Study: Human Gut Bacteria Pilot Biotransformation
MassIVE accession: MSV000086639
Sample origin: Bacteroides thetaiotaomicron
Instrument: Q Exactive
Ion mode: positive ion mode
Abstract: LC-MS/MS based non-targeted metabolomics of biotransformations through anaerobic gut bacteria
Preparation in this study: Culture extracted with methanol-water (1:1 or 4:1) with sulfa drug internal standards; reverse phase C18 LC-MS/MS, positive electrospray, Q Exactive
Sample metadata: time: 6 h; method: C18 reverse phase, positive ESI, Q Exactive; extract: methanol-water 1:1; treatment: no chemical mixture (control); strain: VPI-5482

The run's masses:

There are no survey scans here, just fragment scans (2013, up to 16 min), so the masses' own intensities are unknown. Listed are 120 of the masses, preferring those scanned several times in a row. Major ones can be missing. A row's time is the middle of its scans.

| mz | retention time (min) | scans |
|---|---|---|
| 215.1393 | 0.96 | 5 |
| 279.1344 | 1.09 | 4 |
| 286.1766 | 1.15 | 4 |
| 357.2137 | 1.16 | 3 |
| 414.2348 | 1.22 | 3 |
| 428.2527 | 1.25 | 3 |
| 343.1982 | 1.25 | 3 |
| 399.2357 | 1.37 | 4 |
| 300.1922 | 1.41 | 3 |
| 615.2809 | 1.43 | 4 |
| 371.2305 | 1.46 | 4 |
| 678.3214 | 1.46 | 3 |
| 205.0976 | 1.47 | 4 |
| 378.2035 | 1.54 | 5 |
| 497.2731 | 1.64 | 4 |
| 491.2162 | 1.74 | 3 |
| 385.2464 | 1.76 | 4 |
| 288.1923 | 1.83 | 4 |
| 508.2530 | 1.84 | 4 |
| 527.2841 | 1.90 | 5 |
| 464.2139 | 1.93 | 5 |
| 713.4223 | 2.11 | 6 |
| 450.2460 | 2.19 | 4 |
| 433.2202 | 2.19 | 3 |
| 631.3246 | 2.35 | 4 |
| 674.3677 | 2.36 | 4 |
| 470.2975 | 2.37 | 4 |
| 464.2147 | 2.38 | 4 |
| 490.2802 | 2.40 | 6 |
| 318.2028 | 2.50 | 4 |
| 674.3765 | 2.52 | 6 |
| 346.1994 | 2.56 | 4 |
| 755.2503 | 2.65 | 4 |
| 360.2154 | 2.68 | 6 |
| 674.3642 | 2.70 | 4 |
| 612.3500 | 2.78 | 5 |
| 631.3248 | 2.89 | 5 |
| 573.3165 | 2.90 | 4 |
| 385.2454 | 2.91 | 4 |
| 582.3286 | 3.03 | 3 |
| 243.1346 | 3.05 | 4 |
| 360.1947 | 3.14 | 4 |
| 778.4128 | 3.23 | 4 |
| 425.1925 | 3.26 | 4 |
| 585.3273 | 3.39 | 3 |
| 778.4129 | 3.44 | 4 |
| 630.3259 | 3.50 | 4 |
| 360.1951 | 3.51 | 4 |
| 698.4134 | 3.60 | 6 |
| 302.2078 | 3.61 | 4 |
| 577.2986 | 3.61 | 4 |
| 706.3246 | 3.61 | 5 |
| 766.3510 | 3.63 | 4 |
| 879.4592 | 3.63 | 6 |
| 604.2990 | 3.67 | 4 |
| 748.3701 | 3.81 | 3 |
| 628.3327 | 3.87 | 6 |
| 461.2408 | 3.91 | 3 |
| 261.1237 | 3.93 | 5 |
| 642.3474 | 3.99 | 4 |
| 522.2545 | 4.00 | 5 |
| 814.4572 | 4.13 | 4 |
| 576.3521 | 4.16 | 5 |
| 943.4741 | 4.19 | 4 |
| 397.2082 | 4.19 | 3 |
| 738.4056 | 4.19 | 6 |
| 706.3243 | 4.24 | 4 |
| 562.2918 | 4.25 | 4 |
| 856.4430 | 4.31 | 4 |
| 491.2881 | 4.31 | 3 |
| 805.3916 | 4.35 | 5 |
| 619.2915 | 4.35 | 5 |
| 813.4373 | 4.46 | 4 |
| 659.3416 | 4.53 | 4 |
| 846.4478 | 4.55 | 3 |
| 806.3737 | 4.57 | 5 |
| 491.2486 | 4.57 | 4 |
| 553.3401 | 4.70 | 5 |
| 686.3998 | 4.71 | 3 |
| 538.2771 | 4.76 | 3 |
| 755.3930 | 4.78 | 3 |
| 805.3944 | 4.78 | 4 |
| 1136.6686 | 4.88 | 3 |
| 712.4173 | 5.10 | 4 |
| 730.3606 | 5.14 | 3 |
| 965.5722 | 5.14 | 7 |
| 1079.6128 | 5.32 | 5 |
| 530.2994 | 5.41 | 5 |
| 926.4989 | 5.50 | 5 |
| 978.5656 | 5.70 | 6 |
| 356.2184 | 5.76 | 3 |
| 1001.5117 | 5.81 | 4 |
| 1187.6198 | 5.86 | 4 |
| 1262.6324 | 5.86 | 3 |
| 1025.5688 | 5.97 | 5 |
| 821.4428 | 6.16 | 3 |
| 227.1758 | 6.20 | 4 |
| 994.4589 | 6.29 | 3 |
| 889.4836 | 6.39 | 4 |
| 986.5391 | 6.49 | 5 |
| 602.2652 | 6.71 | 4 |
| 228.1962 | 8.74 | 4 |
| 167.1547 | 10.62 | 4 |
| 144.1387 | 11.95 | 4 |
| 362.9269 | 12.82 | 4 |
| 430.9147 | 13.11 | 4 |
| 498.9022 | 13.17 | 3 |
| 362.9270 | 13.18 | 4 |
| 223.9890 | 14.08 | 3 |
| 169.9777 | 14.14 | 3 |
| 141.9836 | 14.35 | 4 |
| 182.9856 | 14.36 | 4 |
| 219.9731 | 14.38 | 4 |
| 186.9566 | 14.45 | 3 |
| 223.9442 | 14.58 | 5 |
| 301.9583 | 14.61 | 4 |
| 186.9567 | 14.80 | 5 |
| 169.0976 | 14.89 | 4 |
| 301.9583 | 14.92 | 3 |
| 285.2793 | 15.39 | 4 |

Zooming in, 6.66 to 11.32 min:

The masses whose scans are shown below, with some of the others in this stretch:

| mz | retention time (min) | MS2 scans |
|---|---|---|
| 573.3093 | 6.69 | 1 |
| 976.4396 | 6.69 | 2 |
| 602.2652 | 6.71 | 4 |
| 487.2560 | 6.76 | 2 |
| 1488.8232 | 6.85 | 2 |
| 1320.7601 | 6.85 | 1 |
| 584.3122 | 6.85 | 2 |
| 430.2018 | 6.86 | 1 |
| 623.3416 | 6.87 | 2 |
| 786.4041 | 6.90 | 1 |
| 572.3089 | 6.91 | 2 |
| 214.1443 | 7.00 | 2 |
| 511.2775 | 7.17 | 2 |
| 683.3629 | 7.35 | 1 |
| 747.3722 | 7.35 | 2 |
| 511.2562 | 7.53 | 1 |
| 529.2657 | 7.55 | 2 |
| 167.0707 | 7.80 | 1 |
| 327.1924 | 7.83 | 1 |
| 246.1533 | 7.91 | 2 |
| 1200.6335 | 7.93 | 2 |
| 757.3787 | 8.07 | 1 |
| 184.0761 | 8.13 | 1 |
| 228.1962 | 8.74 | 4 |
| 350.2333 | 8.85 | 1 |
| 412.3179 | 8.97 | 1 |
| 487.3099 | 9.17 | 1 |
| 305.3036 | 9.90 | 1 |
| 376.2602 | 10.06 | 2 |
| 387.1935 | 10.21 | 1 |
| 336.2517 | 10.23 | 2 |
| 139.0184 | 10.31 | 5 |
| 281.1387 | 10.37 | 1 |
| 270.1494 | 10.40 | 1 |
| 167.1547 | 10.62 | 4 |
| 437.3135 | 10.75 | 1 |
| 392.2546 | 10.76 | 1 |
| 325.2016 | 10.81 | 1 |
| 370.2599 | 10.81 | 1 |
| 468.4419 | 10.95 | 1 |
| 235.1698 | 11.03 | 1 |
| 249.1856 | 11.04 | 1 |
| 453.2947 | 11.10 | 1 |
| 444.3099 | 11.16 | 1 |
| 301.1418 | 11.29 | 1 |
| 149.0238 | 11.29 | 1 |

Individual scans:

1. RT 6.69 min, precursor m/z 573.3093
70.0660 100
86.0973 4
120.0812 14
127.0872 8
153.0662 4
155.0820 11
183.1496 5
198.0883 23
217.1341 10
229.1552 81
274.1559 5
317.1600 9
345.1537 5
By mass alone: 155.0820 C7H11N2O2+, 127.0872 C6H11N2O+, 120.0812 C8H10N+, 70.0660 C4H8N+.

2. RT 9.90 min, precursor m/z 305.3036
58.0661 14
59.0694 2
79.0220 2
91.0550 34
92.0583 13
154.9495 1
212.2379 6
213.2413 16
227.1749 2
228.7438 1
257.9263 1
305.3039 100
Likely Benzododecinium, CCCCCCCCCCCC[N+](C)(C)Cc1ccccc1 or a close isomer (C21H38N, [M]+). What was isolated is the M+1 isotope of that ion.

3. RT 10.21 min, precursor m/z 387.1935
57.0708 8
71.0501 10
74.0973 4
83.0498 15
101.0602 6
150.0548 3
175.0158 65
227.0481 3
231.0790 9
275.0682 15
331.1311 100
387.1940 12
Ion formula probably C21H27N2O5+.
Annotated peaks:
- 57.0708 C4H9+
- 71.0501 C4H7O+
- 74.0973 C4H12N+
- 83.0498 C5H7O+
- 101.0602 C5H9O2+
- 275.0682 C13H11N2O5+ (loss of C8H16)
- 331.1311 C17H19N2O5+ (loss of C4H8)
- 387.1940 C21H27N2O5+ precursor

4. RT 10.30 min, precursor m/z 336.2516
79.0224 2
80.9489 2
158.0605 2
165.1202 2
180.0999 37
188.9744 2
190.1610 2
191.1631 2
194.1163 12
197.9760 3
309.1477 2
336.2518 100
C18H35NNaO3+; most likely C18H35NO3 as [M+Na]+. No structure assigned. This scan alone may not settle the call.
Annotated peaks:
- 180.0999 C8H15NNaO2+ (loss of C10H20O)
- 194.1163 C9H17NNaO2+ (loss of C9H18O)
- 336.2518 C18H35NNaO3+ precursor

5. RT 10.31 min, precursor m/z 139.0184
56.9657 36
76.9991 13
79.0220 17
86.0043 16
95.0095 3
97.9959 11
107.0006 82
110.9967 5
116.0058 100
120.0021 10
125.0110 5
Reads as calcium adduct ion (CaC4H7N2O+). This scan alone may not settle the call.

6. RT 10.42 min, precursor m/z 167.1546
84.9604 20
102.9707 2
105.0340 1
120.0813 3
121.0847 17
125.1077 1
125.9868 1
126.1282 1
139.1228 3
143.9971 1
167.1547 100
Ion formula probably C10H19N2+. The call may need more than this one scan.

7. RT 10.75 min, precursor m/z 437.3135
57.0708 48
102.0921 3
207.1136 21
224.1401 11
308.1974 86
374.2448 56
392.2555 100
Ion formula probably C23H41N4O4+.
Annotated peaks:
- 57.0708 C4H9+
- 207.1136 C11H15N2O2+
- 224.1401 C11H18N3O2+
- 308.1974 C16H26N3O3+ (loss of C7H15NO)
- 374.2448 C21H32N3O3+
- 392.2555 C21H34N3O4+ (loss of C2H7N)

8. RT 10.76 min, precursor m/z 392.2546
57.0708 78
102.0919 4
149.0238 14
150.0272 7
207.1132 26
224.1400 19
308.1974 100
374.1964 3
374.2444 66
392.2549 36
C21H34N3O4+; most likely C21H33N3O4 as [M+H]+. No structure assigned.
Candidates for C21H33N3O4 [M+H]+, with the chance of each:
- CC(C)(C)C(=O)Nc1cc(NC(=O)C(C)(C)C)c(O)c(NC(=O)C(C)(C)C)c1 (in silico): 0.19
- not listed: 0.81
Annotated peaks:
- 57.0708 C4H9+
- 149.0238 C8H5O3+
- 207.1132 C11H15N2O2+ (loss of C10H19NO2)
- 224.1400 C11H18N3O2+ (loss of C10H16O2)
- 308.1974 C16H26N3O3+ (loss of C5H8O)
- 374.2444 C21H32N3O3+ (loss of H2O)
- 392.2549 C21H34N3O4+ precursor

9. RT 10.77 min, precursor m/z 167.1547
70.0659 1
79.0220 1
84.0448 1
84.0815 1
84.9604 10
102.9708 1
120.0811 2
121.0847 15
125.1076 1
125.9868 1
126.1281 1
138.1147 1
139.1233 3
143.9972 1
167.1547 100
Ion formula probably C10H19N2+.

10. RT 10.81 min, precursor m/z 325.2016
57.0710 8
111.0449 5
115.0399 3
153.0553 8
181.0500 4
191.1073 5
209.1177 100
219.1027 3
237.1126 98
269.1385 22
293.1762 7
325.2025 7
C18H29O5+; most likely C18H28O5 as [M+H]+. No structure assigned.
Annotated peaks:
- 57.0710 C4H9+
- 111.0449 C6H7O2+
- 153.0553 C8H9O3+ (loss of C10H20O2)
- 191.1073 C12H15O2+ (loss of C6H14O3)
- 209.1177 C12H17O3+ (loss of C6H12O2)
- 237.1126 C13H17O4+ (loss of C5H12O)
- 269.1385 C14H21O5+ (loss of C4H8)
- 293.1762 C17H25O4+ (loss of CH4O)
- 325.2025 C18H29O5+ precursor

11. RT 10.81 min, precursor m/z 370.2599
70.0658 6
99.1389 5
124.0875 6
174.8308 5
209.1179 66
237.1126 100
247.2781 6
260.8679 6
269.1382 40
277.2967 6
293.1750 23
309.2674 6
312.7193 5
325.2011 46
Ion formula probably C20H36NO5+.
Annotated peaks:
- 209.1179 C12H17O3+ (loss of C8H19NO2)
- 269.1382 C14H21O5+ (loss of C6H15N)
- 293.1750 C17H25O4+
- 325.2011 C18H29O5+ (loss of C2H7N)

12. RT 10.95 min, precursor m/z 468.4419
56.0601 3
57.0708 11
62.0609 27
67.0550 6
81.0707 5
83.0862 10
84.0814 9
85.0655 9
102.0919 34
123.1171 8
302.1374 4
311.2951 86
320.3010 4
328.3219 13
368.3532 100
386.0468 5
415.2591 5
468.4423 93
Likely CCCCCCCCCCCCCCCCCC(=O)OCCN1C(C)(C)CC(O)CC1(C)C or a close isomer (C29H57NO3, [M+H]+).
Annotated peaks:
- 57.0708 C4H9+
- 62.0609 C2H8NO+
- 67.0550 C5H7+
- 81.0707 C6H9+
- 83.0862 C6H11+
- 84.0814 C5H10N+
- 85.0655 C5H9O+
- 102.0919 C5H12NO+
- 123.1171 C9H15+
- 311.2951 C20H39O2+ (loss of C9H19NO)
- 328.3219 C20H42NO2+ (loss of C9H16O)
- 368.3532 C23H46NO2+ (loss of C6H12O)
- 468.4423 C29H58NO3+ precursor

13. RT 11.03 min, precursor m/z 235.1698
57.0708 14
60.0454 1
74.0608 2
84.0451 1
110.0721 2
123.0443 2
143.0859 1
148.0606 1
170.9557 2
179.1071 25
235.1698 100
[M+H]+ of C15H22O2; best candidate, uncertain: 3,5-Ditert-butyl-4-hydroxybenzaldehyde, CC(C)(C)c1cc(C=O)cc(C(C)(C)C)c1O. This scan alone may not settle the call.
Candidates for C15H22O2 [M+H]+, with the chance of each:
- 3,5-Ditert-butyl-4-hydroxybenzaldehyde, CC(C)(C)c1cc(C=O)cc(C(C)(C)C)c1O: 0.65
- 3,5-Di-tert-butylsalicylaldehyde, CC(C)(C)c1cc(C=O)c(O)c(C(C)(C)C)c1: 0.17
- 3,5-Di-tert-butylbenzoic acid, CC(C)(C)c1cc(C(=O)O)cc(C(C)(C)C)c1: 0.03
- not listed: 0.15
Annotated peaks:
- 57.0708 C4H9+ (loss of C11H14O2)
- 123.0443 C7H7O2+ (loss of C8H16)
- 179.1071 C11H15O2+ (loss of C4H8)
- 235.1698 C15H23O2+ precursor

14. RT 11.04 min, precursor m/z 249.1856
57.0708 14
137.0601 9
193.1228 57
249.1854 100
[M+H]+ of C16H24O2, probably 3',5'-Bis(tert-butyl)-4'-hydroxyacetophenone, CC(=O)c1cc(C(C)(C)C)c(O)c(C(C)(C)C)c1.
Candidates for C16H24O2 [M+H]+, with the chance of each:
- 3',5'-Bis(tert-butyl)-4'-hydroxyacetophenone, CC(=O)c1cc(C(C)(C)C)c(O)c(C(C)(C)C)c1: 0.76
- 1-(3,5-ditert-butyl-2-hydroxyphenyl)ethanone, CC(=O)c1cc(C(C)(C)C)cc(C(C)(C)C)c1O: 0.03
- 7-tert-butyl-2,2,8-trimethyl-3,4-dihydrochromen-6-ol, Cc1c2c(cc(O)c1C(C)(C)C)CCC(C)(C)O2: 0.03
- not listed: 0.18
Annotated peaks:
- 57.0708 C4H9+ from *C(C)(C)C
- 137.0601 C8H9O2+ (loss of C8H16)
- 193.1228 C12H17O2+ from *c1cc(C(C)=O)cc(C(C)(C)C)c1O
- 249.1854 C16H25O2+ precursor

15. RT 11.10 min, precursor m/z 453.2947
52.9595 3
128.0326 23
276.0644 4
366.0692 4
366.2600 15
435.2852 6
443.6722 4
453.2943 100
C22H42N2NaO6+; most likely C22H42N2O6 as [M+Na]+. No structure assigned. This scan alone may not settle the call.
Annotated peaks:
- 128.0326 C3H7NNaO3+
- 435.2852 C22H40N2NaO5+ (loss of H2O)
- 453.2943 C22H42N2NaO6+ precursor

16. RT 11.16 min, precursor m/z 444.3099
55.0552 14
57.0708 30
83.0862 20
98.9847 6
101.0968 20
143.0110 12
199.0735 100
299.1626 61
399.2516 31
C20H47NO7P+; most likely C20H43O7P as [M+NH4]+. No structure assigned. Class: Organic phosphoric acids and derivatives.
Annotated peaks:
- 55.0552 C4H7+
- 57.0708 C4H9+
- 83.0862 C6H11+
- 98.9847 H4O4P+
- 101.0968 C6H13O+
- 143.0110 C2H8O5P+
- 199.0735 C6H16O5P+
- 299.1626 C12H28O6P+ (loss of C8H19NO)
- 399.2516 C18H40O7P+ (loss of C2H7N)

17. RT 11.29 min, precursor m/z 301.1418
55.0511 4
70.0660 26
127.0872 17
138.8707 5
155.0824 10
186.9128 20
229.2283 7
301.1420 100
Ion formula probably C14H17N6O2+. This scan alone may not settle the call.
Candidates for C14H16N6O2 [M+H]+, with the chance of each:
- CC1(C)NC(=O)N(CCn2nnc(-c3ccccc3)n2)C1=O: 0.13
- not listed: 0.87
Annotated peaks:
- 70.0660 C4H8N+
- 127.0872 C6H11N2O+ (loss of C8H6N4O)
- 155.0824 C7H11N2O2+ (loss of C7H6N4)
- 301.1420 C14H17N6O2+ precursor

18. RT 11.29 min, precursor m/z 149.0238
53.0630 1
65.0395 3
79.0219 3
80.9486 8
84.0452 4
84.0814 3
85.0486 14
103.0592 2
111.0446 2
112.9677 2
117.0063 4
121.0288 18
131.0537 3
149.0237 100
Precursor loses CO to 121.0288. By mass alone: 84.0452 C4H6NO+.

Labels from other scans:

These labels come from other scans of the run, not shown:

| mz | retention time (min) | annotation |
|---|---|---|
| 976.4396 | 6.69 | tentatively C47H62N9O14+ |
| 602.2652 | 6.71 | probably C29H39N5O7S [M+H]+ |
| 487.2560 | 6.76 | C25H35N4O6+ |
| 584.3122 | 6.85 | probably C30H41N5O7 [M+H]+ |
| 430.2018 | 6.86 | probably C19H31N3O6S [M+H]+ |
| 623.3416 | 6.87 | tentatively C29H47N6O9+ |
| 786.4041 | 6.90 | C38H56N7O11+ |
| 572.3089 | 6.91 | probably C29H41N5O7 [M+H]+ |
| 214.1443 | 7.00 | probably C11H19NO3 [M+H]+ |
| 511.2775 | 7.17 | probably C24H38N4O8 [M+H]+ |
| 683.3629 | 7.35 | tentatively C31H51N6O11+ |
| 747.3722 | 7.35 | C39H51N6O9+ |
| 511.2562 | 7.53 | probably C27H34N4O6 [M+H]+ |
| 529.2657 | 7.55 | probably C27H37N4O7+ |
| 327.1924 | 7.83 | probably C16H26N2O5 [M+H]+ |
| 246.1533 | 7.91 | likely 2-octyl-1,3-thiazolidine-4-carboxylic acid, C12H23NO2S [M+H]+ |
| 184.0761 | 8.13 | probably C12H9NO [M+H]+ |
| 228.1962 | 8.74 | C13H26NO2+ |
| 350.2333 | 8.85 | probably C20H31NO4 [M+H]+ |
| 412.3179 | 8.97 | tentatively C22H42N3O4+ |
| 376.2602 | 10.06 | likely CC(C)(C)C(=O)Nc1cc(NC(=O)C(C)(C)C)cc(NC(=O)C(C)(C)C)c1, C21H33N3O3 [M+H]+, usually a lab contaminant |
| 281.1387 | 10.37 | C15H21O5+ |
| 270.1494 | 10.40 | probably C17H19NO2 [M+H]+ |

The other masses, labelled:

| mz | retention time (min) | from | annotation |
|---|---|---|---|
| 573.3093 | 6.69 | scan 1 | unassigned |
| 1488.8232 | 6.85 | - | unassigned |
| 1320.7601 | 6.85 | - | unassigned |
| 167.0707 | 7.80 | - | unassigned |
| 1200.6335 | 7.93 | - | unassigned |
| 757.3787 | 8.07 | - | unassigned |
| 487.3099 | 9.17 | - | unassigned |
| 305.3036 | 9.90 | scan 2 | perhaps an isotope peak of C21H38N+ |
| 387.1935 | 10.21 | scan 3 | tentatively C21H27N2O5+ |
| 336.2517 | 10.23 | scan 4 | probably C18H35NO3 [M+Na]+ |
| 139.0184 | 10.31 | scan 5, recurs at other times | probably a calcium adduct ion (perhaps background, or a peak's tail) |
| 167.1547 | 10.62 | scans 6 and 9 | tentatively C10H19N2+ |
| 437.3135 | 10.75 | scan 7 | tentatively C23H41N4O4+ |
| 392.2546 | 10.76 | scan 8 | probably C21H33N3O4 [M+H]+ |
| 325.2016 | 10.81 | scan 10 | probably C18H28O5 [M+H]+ |
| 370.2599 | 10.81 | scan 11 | tentatively C20H36NO5+ |
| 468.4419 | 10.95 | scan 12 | likely CCCCCCCCCCCCCCCCCC(=O)OCCN1C(C)(C)CC(O)CC1(C)C or an isomer, C29H57NO3 [M+H]+, usually a lab contaminant |
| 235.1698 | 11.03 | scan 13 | tentatively 3,5-Ditert-butyl-4-hydroxybenzaldehyde, C15H22O2 [M+H]+, usually a lab contaminant |
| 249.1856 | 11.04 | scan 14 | likely 3',5'-Bis(tert-butyl)-4'-hydroxyacetophenone, C16H24O2 [M+H]+, usually a lab contaminant |
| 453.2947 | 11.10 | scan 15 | probably C22H42N2O6 [M+Na]+ |
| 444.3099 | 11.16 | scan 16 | probably C20H43O7P [M+NH4]+ |
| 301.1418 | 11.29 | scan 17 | tentatively C14H17N6O2+ |
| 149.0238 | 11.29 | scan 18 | unassigned |